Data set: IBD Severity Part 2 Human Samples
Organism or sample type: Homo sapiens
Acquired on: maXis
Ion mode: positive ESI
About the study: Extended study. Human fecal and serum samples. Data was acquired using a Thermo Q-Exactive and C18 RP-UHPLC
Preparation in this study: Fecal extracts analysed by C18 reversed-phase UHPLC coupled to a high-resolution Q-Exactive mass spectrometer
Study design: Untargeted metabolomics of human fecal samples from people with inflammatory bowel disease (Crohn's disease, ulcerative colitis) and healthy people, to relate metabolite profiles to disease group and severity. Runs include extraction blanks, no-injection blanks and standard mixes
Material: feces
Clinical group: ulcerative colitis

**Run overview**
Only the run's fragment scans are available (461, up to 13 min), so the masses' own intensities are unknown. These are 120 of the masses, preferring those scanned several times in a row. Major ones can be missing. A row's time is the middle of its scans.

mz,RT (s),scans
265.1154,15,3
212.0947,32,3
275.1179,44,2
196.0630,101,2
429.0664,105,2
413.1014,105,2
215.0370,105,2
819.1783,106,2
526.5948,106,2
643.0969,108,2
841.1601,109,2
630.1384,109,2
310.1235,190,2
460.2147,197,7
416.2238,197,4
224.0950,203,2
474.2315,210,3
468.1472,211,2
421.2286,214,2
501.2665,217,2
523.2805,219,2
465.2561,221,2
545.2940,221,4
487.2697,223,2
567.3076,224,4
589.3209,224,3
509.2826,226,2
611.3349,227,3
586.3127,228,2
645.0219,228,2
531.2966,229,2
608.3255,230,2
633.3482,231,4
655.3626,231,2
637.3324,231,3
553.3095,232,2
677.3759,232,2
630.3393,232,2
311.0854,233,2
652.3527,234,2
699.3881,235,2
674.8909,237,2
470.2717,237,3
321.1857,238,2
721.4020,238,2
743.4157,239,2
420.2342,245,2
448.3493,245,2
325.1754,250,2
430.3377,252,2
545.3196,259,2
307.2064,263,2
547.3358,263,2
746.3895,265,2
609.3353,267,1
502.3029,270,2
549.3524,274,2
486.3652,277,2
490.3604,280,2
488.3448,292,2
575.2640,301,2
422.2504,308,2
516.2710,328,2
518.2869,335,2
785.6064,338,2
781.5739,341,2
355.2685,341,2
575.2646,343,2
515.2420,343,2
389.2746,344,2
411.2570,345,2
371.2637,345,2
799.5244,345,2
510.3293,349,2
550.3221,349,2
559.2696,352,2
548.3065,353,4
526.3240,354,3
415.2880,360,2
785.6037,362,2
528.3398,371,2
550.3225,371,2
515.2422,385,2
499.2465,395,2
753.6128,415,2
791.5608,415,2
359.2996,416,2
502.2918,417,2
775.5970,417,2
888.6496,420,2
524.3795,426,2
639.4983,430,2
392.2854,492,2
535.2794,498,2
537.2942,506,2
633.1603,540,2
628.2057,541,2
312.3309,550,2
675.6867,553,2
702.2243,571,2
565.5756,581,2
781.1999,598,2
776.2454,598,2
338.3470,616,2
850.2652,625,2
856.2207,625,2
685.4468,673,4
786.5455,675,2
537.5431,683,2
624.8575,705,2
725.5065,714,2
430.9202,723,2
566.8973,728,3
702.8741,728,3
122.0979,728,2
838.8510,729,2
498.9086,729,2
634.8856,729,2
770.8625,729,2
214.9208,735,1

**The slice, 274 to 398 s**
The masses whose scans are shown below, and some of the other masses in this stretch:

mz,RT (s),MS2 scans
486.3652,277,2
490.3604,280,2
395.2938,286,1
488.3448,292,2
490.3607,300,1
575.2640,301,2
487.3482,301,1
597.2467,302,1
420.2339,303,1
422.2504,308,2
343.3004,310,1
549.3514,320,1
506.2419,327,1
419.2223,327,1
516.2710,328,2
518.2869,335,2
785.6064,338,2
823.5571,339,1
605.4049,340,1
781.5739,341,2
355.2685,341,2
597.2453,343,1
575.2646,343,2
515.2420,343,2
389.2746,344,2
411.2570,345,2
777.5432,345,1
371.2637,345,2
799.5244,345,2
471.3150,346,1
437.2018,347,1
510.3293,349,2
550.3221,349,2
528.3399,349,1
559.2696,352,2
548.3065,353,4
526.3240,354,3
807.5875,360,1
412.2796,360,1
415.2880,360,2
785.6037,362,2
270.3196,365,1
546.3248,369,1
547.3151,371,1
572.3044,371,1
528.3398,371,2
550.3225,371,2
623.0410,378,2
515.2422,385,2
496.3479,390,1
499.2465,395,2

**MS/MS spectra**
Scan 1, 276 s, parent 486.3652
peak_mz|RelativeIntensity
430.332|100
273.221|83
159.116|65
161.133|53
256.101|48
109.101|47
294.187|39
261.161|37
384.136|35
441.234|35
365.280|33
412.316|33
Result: Best ion formula, uncertain: C30H48NO4+. A better scan would help confirm this.
Peak assignments: 109.101 = C8H13+; 159.116 = C12H15+; 161.133 = C12H17+; 261.161 = C20H21+; 273.221 = C19H29O+; 365.280 = C26H37O+; 412.316 = C27H42NO2+ loss of C3H6O2; 430.332 = C27H44NO3+ loss of C3H4O

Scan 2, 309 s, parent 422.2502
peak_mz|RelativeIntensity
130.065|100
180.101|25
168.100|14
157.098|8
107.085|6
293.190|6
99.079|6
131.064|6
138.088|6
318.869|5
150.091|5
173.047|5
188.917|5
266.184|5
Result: Likely formula C25H31N3O3 ([M+H]+, ion C25H32N3O3+).
Peak assignments: 99.079 = C6H11O+; 107.085 = C8H11+; 130.065 = C9H8N+; 138.088 = C3H12N3O3+; 150.091 = C9H12NO+; 157.098 = C12H13+; 168.100 = C9H14NO2+; 180.101 = C10H14NO2+; 266.184 = C14H24N3O2+; 293.190 = C21H25O+

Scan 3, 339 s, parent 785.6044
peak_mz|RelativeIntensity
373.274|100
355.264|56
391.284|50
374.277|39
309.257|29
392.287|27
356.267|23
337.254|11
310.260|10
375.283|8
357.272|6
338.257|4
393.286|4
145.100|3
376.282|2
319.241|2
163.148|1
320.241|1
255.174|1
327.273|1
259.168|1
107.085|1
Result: Best ion formula, uncertain: C48H81O8+. A better scan would help confirm this.
Peak assignments: 309.257 = C23H33+; 355.264 = C24H35O2+; 373.274 = C24H37O3+; 391.284 = C24H39O4+

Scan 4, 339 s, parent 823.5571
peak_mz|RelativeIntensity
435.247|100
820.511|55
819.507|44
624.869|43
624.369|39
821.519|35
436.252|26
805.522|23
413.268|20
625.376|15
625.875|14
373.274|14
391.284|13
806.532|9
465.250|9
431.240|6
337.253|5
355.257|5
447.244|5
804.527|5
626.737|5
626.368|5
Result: Best ion formula, uncertain: C48H80KO8+. Another ion of the same compound would help confirm this.

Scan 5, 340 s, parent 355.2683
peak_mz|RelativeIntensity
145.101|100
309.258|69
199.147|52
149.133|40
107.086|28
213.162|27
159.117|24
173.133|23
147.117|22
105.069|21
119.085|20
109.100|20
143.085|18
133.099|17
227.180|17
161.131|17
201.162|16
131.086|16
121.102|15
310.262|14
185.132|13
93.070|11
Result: Best ion formula, uncertain: C24H35O2+. May be an in-source fragment.
Peak assignments: 93.070 = C7H9+; 105.069 = C8H9+; 107.086 = C8H11+; 109.100 = C8H13+; 119.085 = C9H11+; 121.102 = C9H13+; 131.086 = C10H11+; 133.099 = C10H13+; 143.085 = C11H11+; 145.101 = C11H13+; 147.117 = C11H15+; 149.133 = C11H17+; 159.117 = C12H15+; 161.131 = C12H17+; 173.133 = C13H17+; 185.132 = C14H17+; 199.147 = C15H19+; 201.162 = C15H21+; 213.162 = C16H21+; 227.180 = C17H23+; 309.258 = C23H33+ loss of CH2O2

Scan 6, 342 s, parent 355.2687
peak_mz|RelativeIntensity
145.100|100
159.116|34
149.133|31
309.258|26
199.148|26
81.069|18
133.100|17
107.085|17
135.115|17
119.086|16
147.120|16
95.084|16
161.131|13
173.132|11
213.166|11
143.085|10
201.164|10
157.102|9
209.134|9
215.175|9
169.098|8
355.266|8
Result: Best ion formula, uncertain: C24H35O2+. May be an in-source fragment.
Peak assignments: 81.069 = C6H9+; 95.084 = C7H11+; 107.085 = C8H11+; 119.086 = C9H11+; 133.100 = C10H13+; 135.115 = C10H15+; 143.085 = C11H11+; 145.100 = C11H13+; 149.133 = C11H17+; 159.116 = C12H15+; 161.131 = C12H17+; 169.098 = C13H13+; 173.132 = C13H17+; 199.148 = C15H19+; 201.164 = C15H21+; 209.134 = C16H17+; 309.258 = C23H33+ loss of CH2O2

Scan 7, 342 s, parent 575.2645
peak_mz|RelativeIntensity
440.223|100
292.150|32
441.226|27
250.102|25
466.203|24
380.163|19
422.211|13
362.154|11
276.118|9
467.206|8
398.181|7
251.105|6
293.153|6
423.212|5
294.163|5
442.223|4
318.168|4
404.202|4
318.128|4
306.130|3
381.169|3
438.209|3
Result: [M+H]+ of C33H35FN2O6: para-Hydroxyatorvastatin, CC(C)c1c(C(=O)Nc2ccc(O)cc2)c(-c2ccccc2)c(-c2ccc(F)cc2)n1CCC(O)CC(O)CC(=O)O, or an isomer much like it.
Peak assignments: 250.102 = C17H13FN+; 276.118 = C19H15FN+; 294.163 = C20H21FN+

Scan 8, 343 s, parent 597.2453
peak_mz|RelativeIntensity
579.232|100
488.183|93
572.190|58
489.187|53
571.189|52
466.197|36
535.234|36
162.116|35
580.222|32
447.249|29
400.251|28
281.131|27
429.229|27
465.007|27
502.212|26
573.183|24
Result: Elutes with scan 7, and together they fit one molecule, C33H35FN2O6, as [M+H]+ there and [M+Na]+ here. That would make the ion C33H35FN2NaO6+.
Peak assignments: 447.249 = C29H35O4+; 535.234 = C32H33FN2NaO3+ loss of CH2O3

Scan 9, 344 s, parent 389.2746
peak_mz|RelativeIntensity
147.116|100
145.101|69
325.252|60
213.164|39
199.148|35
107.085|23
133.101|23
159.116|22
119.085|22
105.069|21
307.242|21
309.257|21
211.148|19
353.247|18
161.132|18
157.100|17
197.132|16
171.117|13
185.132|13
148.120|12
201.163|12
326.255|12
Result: Tentatively 3,12-Diketocholanic acid, CC(CCC(=O)O)C1CCC2C3CCC4CC(=O)CCC4(C)C3CC(=O)C12C (C24H36O4, [M+H]+). A better scan would help confirm this.
Structure candidates for C24H36O4 [M+H]+, most likely first: 3,12-Diketocholanic acid, CC(CCC(=O)O)C1CCC2C3CCC4CC(=O)CCC4(C)C3CC(=O)C12C: 0.61; 7,12-Dioxo-5beta-cholan-24-oic acid, CC(CCC(=O)O)C1CCC2C3C(=O)CC4CCCCC4(C)C3CC(=O)C12C: 0.03; something else: 0.36
Peak assignments: 105.069 = C8H9+; 107.085 = C8H11+; 119.085 = C9H11+; 133.101 = C10H13+; 145.101 = C11H13+; 147.116 = C11H15+; 157.100 = C12H13+; 159.116 = C12H15+; 161.132 = C12H17+; 171.117 = C13H15+; 185.132 = C14H17+; 197.132 = C15H17+; 199.148 = C15H19+; 201.163 = C15H21+; 211.148 = C16H19+; 213.164 = C16H21+; 307.242 = C23H31+; 309.257 = C23H33+ loss of CH4O4; 325.252 = C23H33O+ loss of CH2O2 + H2O; 353.247 = C24H33O2+ loss of 2 H2O

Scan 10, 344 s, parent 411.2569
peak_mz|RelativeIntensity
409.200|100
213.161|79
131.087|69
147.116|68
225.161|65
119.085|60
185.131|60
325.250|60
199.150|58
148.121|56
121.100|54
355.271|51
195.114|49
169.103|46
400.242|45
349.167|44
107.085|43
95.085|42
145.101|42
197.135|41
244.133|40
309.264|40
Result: Appears at about the same time as scan 9, and the two masses fit one molecule, C24H36O4, as [M+H]+ there and [M+Na]+ here. The ion is then C24H36NaO4+.
Structure candidates for C24H36O4 [M+Na]+, most likely first: 3,12-Diketocholanic acid, CC(CCC(=O)O)C1CCC2C3CCC4CC(=O)CCC4(C)C3CC(=O)C12C: 0.11; Bolandiol dipropionate, CCC(=O)OC1C=C2CCC3C(CCC4(C)C(OC(=O)CC)CCC34)C2CC1: 0.04; something else: 0.85
Peak assignments: 95.085 = C7H11+; 107.085 = C8H11+; 119.085 = C9H11+; 121.100 = C9H13+; 145.101 = C11H13+; 147.116 = C11H15+

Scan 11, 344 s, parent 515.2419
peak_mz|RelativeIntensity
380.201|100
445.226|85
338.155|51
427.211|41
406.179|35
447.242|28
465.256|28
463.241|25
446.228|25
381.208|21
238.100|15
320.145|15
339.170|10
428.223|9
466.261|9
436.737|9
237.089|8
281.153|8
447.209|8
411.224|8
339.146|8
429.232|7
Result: Likely formula C31H31FN2O4 ([M+H]+, ion C31H32FN2O4+). A better scan would help confirm this.
Structure candidates for C31H31FN2O4 [M+H]+, most likely first: CC(C)c1c(C(=O)Nc2ccc(O)cc2)c(-c2ccccc2)c(-c2ccc(F)cc2)n1CCCCC(=O)O (in silico): 0.12; something else: 0.88
Peak assignments: 238.100 = C16H13FN+; 429.232 = C28H30FN2O+ loss of C3H2O3

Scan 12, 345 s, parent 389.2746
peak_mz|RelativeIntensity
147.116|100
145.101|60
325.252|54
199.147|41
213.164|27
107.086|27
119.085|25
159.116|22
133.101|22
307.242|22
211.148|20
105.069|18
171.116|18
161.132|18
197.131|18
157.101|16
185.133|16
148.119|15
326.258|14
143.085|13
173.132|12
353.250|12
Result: Tentatively 3,12-Diketocholanic acid, CC(CCC(=O)O)C1CCC2C3CCC4CC(=O)CCC4(C)C3CC(=O)C12C (C24H36O4, [M+H]+).
Structure candidates for C24H36O4 [M+H]+, most likely first: 3,12-Diketocholanic acid, CC(CCC(=O)O)C1CCC2C3CCC4CC(=O)CCC4(C)C3CC(=O)C12C: 0.68; 7,12-Dioxo-5beta-cholan-24-oic acid, CC(CCC(=O)O)C1CCC2C3C(=O)CC4CCCCC4(C)C3CC(=O)C12C: 0.03; something else: 0.29
Peak assignments: 105.069 = C8H9+; 107.086 = C8H11+; 119.085 = C9H11+; 133.101 = C10H13+; 143.085 = C11H11+; 145.101 = C11H13+; 147.116 = C11H15+; 157.101 = C12H13+; 159.116 = C12H15+; 161.132 = C12H17+; 171.116 = C13H15+; 173.132 = C13H17+; 185.133 = C14H17+; 197.131 = C15H17+; 199.147 = C15H19+; 211.148 = C16H19+; 213.164 = C16H21+; 307.242 = C23H31+; 325.252 = C23H33O+ loss of CH2O2 + H2O

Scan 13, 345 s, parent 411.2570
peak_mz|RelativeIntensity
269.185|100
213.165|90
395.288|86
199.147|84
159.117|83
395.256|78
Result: Comes out with scan 9, and together they fit one molecule, C24H36O4, as [M+H]+ there and [M+Na]+ here. That would make the ion C24H36NaO4+.
Structure candidates for C24H36O4 [M+Na]+, most likely first: 3,12-Diketocholanic acid, CC(CCC(=O)O)C1CCC2C3CCC4CC(=O)CCC4(C)C3CC(=O)C12C: 0.11; Bolandiol dipropionate, CCC(=O)OC1C=C2CCC3C(CCC4(C)C(OC(=O)CC)CCC34)C2CC1: 0.04; something else: 0.85
Peak assignments: 159.117 = C12H15+; 199.147 = C15H19+; 213.165 = C16H21+; 269.185 = C17H26NaO+

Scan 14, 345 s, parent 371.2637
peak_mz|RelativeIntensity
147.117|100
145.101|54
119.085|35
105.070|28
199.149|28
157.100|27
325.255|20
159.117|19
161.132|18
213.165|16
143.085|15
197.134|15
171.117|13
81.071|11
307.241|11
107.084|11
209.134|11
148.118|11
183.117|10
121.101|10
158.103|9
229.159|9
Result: Elutes with scan 9, and together they fit one molecule, C24H36O4, as [M+H]+ there and [M+H-H2O]+ here. That would make the ion C24H35O3+.
Peak assignments: 81.071 = C6H9+; 105.070 = C8H9+; 107.084 = C8H11+; 119.085 = C9H11+; 121.101 = C9H13+; 143.085 = C11H11+; 145.101 = C11H13+; 147.117 = C11H15+; 157.100 = C12H13+; 159.117 = C12H15+; 161.132 = C12H17+; 171.117 = C13H15+; 183.117 = C14H15+; 199.149 = C15H19+; 209.134 = C16H17+; 213.165 = C16H21+; 229.159 = C16H21O+; 307.241 = C23H31+ loss of CH2O2 + H2O

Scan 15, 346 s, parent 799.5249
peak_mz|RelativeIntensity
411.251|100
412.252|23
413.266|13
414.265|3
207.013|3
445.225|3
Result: Appears at about the same time as scan 9, and together they fit one molecule, C24H36O4, as [M+H]+ there and [2M+Na]+ here. So this ion is probably C48H72NaO8+.

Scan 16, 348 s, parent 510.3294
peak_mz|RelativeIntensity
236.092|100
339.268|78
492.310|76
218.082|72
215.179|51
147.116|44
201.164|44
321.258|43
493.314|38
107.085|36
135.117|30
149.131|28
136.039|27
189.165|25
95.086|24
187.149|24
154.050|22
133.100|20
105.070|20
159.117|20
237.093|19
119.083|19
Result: Best ion formula, uncertain: C31H44NO5+.
Structure candidates for C31H45NO6 [M+H-H2O]+, most likely first: CC(CCC(=O)Nc1ccc(O)c(C(=O)O)c1)C1CCC2C3CCC4CC(O)CCC4(C)C3CC(O)C12C (in silico): 0.20; something else: 0.80
Peak assignments: 95.086 = C7H11+; 105.070 = C8H9+; 107.085 = C8H11+; 119.083 = C9H11+; 133.100 = C10H13+; 135.117 = C10H15+; 136.039 = C7H6NO2+; 147.116 = C11H15+; 149.131 = C11H17+; 154.050 = C7H8NO3+; 159.117 = C12H15+; 187.149 = C14H19+; 189.165 = C14H21+; 201.164 = C15H21+; 215.179 = C16H23+; 218.082 = C12H12NO3+; 236.092 = C12H14NO4+; 339.268 = C24H35O+; 492.310 = C31H42NO4+ loss of H2O

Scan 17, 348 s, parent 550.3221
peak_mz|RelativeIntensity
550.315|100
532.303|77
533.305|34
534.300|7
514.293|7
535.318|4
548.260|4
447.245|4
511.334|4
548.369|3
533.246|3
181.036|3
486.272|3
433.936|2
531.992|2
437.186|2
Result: Best ion formula, uncertain: C31H45NNaO6+. A better scan would help confirm this.
Peak assignments: 447.245 = C27H36NaO4+; 532.303 = C31H43NNaO5+ loss of H2O; 550.315 = C31H45NNaO6+ precursor

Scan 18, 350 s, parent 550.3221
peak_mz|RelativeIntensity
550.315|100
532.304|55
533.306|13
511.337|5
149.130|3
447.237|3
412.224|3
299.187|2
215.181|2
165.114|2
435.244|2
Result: Best ion formula, uncertain: C31H45NNaO6+. A better scan would help confirm this.
Peak assignments: 412.224 = C28H30NO2+; 532.304 = C31H43NNaO5+ loss of H2O; 550.315 = C31H45NNaO6+ precursor

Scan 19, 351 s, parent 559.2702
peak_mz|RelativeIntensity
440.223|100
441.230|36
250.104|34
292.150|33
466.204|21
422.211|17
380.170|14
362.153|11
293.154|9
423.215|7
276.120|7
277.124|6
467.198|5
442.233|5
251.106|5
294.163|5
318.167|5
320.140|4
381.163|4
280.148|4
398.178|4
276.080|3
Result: Likely formula C33H35FN2O5 ([M+H]+, ion C33H36FN2O5+).
Peak assignments: 294.163 = C20H21FN+

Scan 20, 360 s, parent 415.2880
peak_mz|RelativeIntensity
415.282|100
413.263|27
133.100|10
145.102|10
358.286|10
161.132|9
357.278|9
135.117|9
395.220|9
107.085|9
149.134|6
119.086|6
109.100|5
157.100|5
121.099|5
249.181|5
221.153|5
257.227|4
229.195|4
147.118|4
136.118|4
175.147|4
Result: Ion formula C24H40NaO4+; adduct and structure open. A better scan would help confirm this.
Peak assignments: 107.085 = C8H11+; 119.086 = C9H11+; 133.100 = C10H13+; 135.117 = C10H15+; 145.102 = C11H13+; 161.132 = C12H17+; 175.147 = C13H19+; 221.153 = C14H21O2+; 229.195 = C17H25+; 257.227 = C19H29+; 415.282 = C24H40NaO4+ precursor

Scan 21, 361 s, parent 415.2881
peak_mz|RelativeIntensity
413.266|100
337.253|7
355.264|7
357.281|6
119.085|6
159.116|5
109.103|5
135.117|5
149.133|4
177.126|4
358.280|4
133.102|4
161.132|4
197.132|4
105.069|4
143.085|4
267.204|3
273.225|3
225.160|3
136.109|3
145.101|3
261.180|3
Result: Ion formula C24H40NaO4+; adduct and structure open.

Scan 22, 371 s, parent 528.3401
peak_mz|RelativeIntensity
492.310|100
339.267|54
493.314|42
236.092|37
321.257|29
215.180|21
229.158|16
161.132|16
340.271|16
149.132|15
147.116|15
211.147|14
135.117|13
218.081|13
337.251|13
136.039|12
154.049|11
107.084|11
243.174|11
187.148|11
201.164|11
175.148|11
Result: Likely formula C31H45NO6 ([M+H]+, ion C31H46NO6+). A better scan would help confirm this.
Structure candidates for C31H45NO6 [M+H]+, most likely first: CC(CCC(=O)Nc1ccc(O)c(C(=O)O)c1)C1CCC2C3CCC4CC(O)CCC4(C)C3CC(O)C12C (in silico): 0.16; CC(CCC(=O)Nc1ccc(O)c(C(=O)O)c1)C1CCC2C3C(O)CC4CC(O)CCC4(C)C3CCC12C: 0.05; something else: 0.79
Peak assignments: 107.084 = C8H11+; 135.117 = C10H15+; 136.039 = C7H6NO2+; 147.116 = C11H15+; 149.132 = C11H17+; 154.049 = C7H8NO3+; 161.132 = C12H17+; 175.148 = C13H19+; 187.148 = C14H19+; 201.164 = C15H21+; 211.147 = C16H19+; 215.180 = C16H23+; 218.081 = C12H12NO3+; 229.158 = C16H21O+; 236.092 = C12H14NO4+; 243.174 = C17H23O+; 321.257 = C24H33+; 337.251 = C24H33O+; 339.267 = C24H35O+; 492.310 = C31H42NO4+ loss of 2 H2O

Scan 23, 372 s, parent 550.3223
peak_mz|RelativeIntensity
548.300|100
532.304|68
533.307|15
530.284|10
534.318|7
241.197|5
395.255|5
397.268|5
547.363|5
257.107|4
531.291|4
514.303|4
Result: Comes out with scan 22, and the two masses fit one molecule, C31H45NO6, as [M+H]+ there and [M+Na]+ here. The ion is then C31H45NNaO6+.

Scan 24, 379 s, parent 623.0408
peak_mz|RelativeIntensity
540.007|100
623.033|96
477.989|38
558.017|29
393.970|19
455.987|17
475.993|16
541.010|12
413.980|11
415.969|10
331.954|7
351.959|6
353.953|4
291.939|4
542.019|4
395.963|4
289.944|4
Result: Reads as inorganic or metal-containing ion. A better scan would help confirm this.

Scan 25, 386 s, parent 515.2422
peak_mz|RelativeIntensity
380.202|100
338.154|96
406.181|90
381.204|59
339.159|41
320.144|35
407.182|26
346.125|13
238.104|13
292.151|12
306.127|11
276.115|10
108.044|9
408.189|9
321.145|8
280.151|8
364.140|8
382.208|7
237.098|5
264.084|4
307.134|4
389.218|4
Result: Likely formula C31H31FN2O4 ([M+H]+, ion C31H32FN2O4+).
Structure candidates for C31H31FN2O4 [M+H]+, most likely first: CC(C)c1c(C(=O)Nc2ccc(O)cc2)c(-c2ccccc2)c(-c2ccc(F)cc2)n1CCCCC(=O)O (in silico): 0.16; something else: 0.84
Peak assignments: 276.115 = C19H15FN+; 346.125 = C22H17FNO2+; 408.189 = C28H26NO2+

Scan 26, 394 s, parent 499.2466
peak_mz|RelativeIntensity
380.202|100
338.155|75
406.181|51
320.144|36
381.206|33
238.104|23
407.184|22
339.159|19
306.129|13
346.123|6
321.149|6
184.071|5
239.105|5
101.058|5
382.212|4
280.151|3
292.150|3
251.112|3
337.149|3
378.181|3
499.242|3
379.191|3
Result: Best ion formula, uncertain: C31H32FN2O3+. A better scan would help confirm this.
Structure candidates for C31H31FN2O3 [M+H]+, most likely first: CC(C)c1c(C(=O)Nc2ccccc2)c(-c2ccccc2)c(-c2ccc(F)cc2)n1CCCCC(=O)O: 0.39; something else: 0.61
Peak assignments: 101.058 = C5H9O2+; 238.104 = C16H13FN+; 346.123 = C22H17FNO2+; 499.242 = C31H32FN2O3+ precursor

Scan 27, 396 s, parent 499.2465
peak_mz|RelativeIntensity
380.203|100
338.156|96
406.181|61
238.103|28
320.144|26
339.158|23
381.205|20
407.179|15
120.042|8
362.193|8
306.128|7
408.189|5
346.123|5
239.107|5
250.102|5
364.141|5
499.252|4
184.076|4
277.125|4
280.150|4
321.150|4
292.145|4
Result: Best ion formula, uncertain: C31H32FN2O3+. A better scan would help confirm this.
Structure candidates for C31H31FN2O3 [M+H]+, most likely first: CC(C)c1c(C(=O)Nc2ccccc2)c(-c2ccccc2)c(-c2ccc(F)cc2)n1CCCCC(=O)O: 0.32; something else: 0.68
Peak assignments: 120.042 = C7H6NO+; 238.103 = C16H13FN+; 250.102 = C17H13FN+; 280.150 = C19H19FN+; 346.123 = C22H17FNO2+; 362.193 = C24H25FNO+; 408.189 = C28H26NO2+ loss of C3H6FNO

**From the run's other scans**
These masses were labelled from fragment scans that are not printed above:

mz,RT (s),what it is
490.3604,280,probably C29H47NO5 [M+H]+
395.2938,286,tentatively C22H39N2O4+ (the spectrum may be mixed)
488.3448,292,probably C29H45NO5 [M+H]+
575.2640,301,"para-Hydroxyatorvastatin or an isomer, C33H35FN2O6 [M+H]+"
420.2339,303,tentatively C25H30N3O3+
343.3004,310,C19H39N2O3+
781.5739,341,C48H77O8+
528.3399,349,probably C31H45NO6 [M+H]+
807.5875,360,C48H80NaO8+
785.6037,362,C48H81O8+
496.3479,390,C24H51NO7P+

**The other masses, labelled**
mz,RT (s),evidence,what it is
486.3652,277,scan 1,tentatively C30H48NO4+
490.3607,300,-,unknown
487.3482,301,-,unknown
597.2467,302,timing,probably [M+Na]+ of the molecule that gives 575.2640 (para-Hydroxyatorvastatin or an isomer)
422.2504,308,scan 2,probably C25H31N3O3 [M+H]+
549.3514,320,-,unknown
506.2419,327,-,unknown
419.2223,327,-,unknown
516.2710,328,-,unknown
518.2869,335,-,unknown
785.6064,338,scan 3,tentatively C48H81O8+
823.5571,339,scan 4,tentatively C48H80KO8+
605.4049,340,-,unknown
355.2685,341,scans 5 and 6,tentatively C24H35O2+
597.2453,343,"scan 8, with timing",probably [M+Na]+ of the molecule that gives 575.2646 (para-Hydroxyatorvastatin or an isomer)
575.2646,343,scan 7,"para-Hydroxyatorvastatin or an isomer, C33H35FN2O6 [M+H]+"
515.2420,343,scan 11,probably C31H31FN2O4 [M+H]+
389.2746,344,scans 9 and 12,"tentatively 3,12-Diketocholanic acid, C24H36O4 [M+H]+"
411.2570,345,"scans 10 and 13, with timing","probably [M+Na]+ of the molecule that gives 389.2746 (tentatively 3,12-Diketocholanic acid)"
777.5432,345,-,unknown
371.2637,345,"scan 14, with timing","probably [M+H-H2O]+ of the molecule that gives 389.2746 (tentatively 3,12-Diketocholanic acid)"
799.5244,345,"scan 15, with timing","probably [2M+Na]+ of the molecule that gives 389.2746 (tentatively 3,12-Diketocholanic acid)"
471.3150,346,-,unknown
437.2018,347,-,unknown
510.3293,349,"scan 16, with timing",probably [M+H-H2O]+ of the molecule that gives 528.3399 (C31H45NO6)
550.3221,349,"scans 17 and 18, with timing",probably [M+Na]+ of the molecule that gives 528.3399 (C31H45NO6)
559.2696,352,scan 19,probably C33H35FN2O5 [M+H]+
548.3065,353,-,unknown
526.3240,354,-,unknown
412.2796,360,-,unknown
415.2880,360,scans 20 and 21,probably C24H40NaO4+
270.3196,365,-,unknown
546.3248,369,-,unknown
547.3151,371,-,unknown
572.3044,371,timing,probably [M+2Na-H]+ of the molecule that gives 528.3398 (C31H45NO6)
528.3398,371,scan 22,probably C31H45NO6 [M+H]+
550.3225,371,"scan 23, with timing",probably [M+Na]+ of the molecule that gives 528.3398 (C31H45NO6)
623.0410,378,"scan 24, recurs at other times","probably an inorganic or metal-containing ion (perhaps background, or a peak's tail)"
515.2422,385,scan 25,probably C31H31FN2O4 [M+H]+
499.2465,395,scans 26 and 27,tentatively C31H32FN2O3+

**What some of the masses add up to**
- At 301 s, 2 masses probably come from one molecule, para-Hydroxyatorvastatin or an isomer (C33H35FN2O6): 575.2640 [M+H]+ and 597.2467 [M+Na]+.
- At 343 s, 2 masses probably come from one molecule, para-Hydroxyatorvastatin or an isomer (C33H35FN2O6): 575.2646 [M+H]+ and 597.2453 [M+Na]+.
- At 344 s, 4 masses probably come from one molecule, tentatively 3,12-Diketocholanic acid (C24H36O4): 389.2746 [M+H]+, 411.2570 [M+Na]+, 371.2637 [M+H-H2O]+ and 799.5244 [2M+Na]+.
- At 349 s, 3 masses probably come from one molecule, C31H45NO6: 528.3399 [M+H]+, 550.3221 [M+Na]+ and 510.3293 [M+H-H2O]+.
- At 371 s, 3 masses probably come from one molecule, C31H45NO6: 528.3398 [M+H]+, 550.3225 [M+Na]+ and 572.3044 [M+2Na-H]+.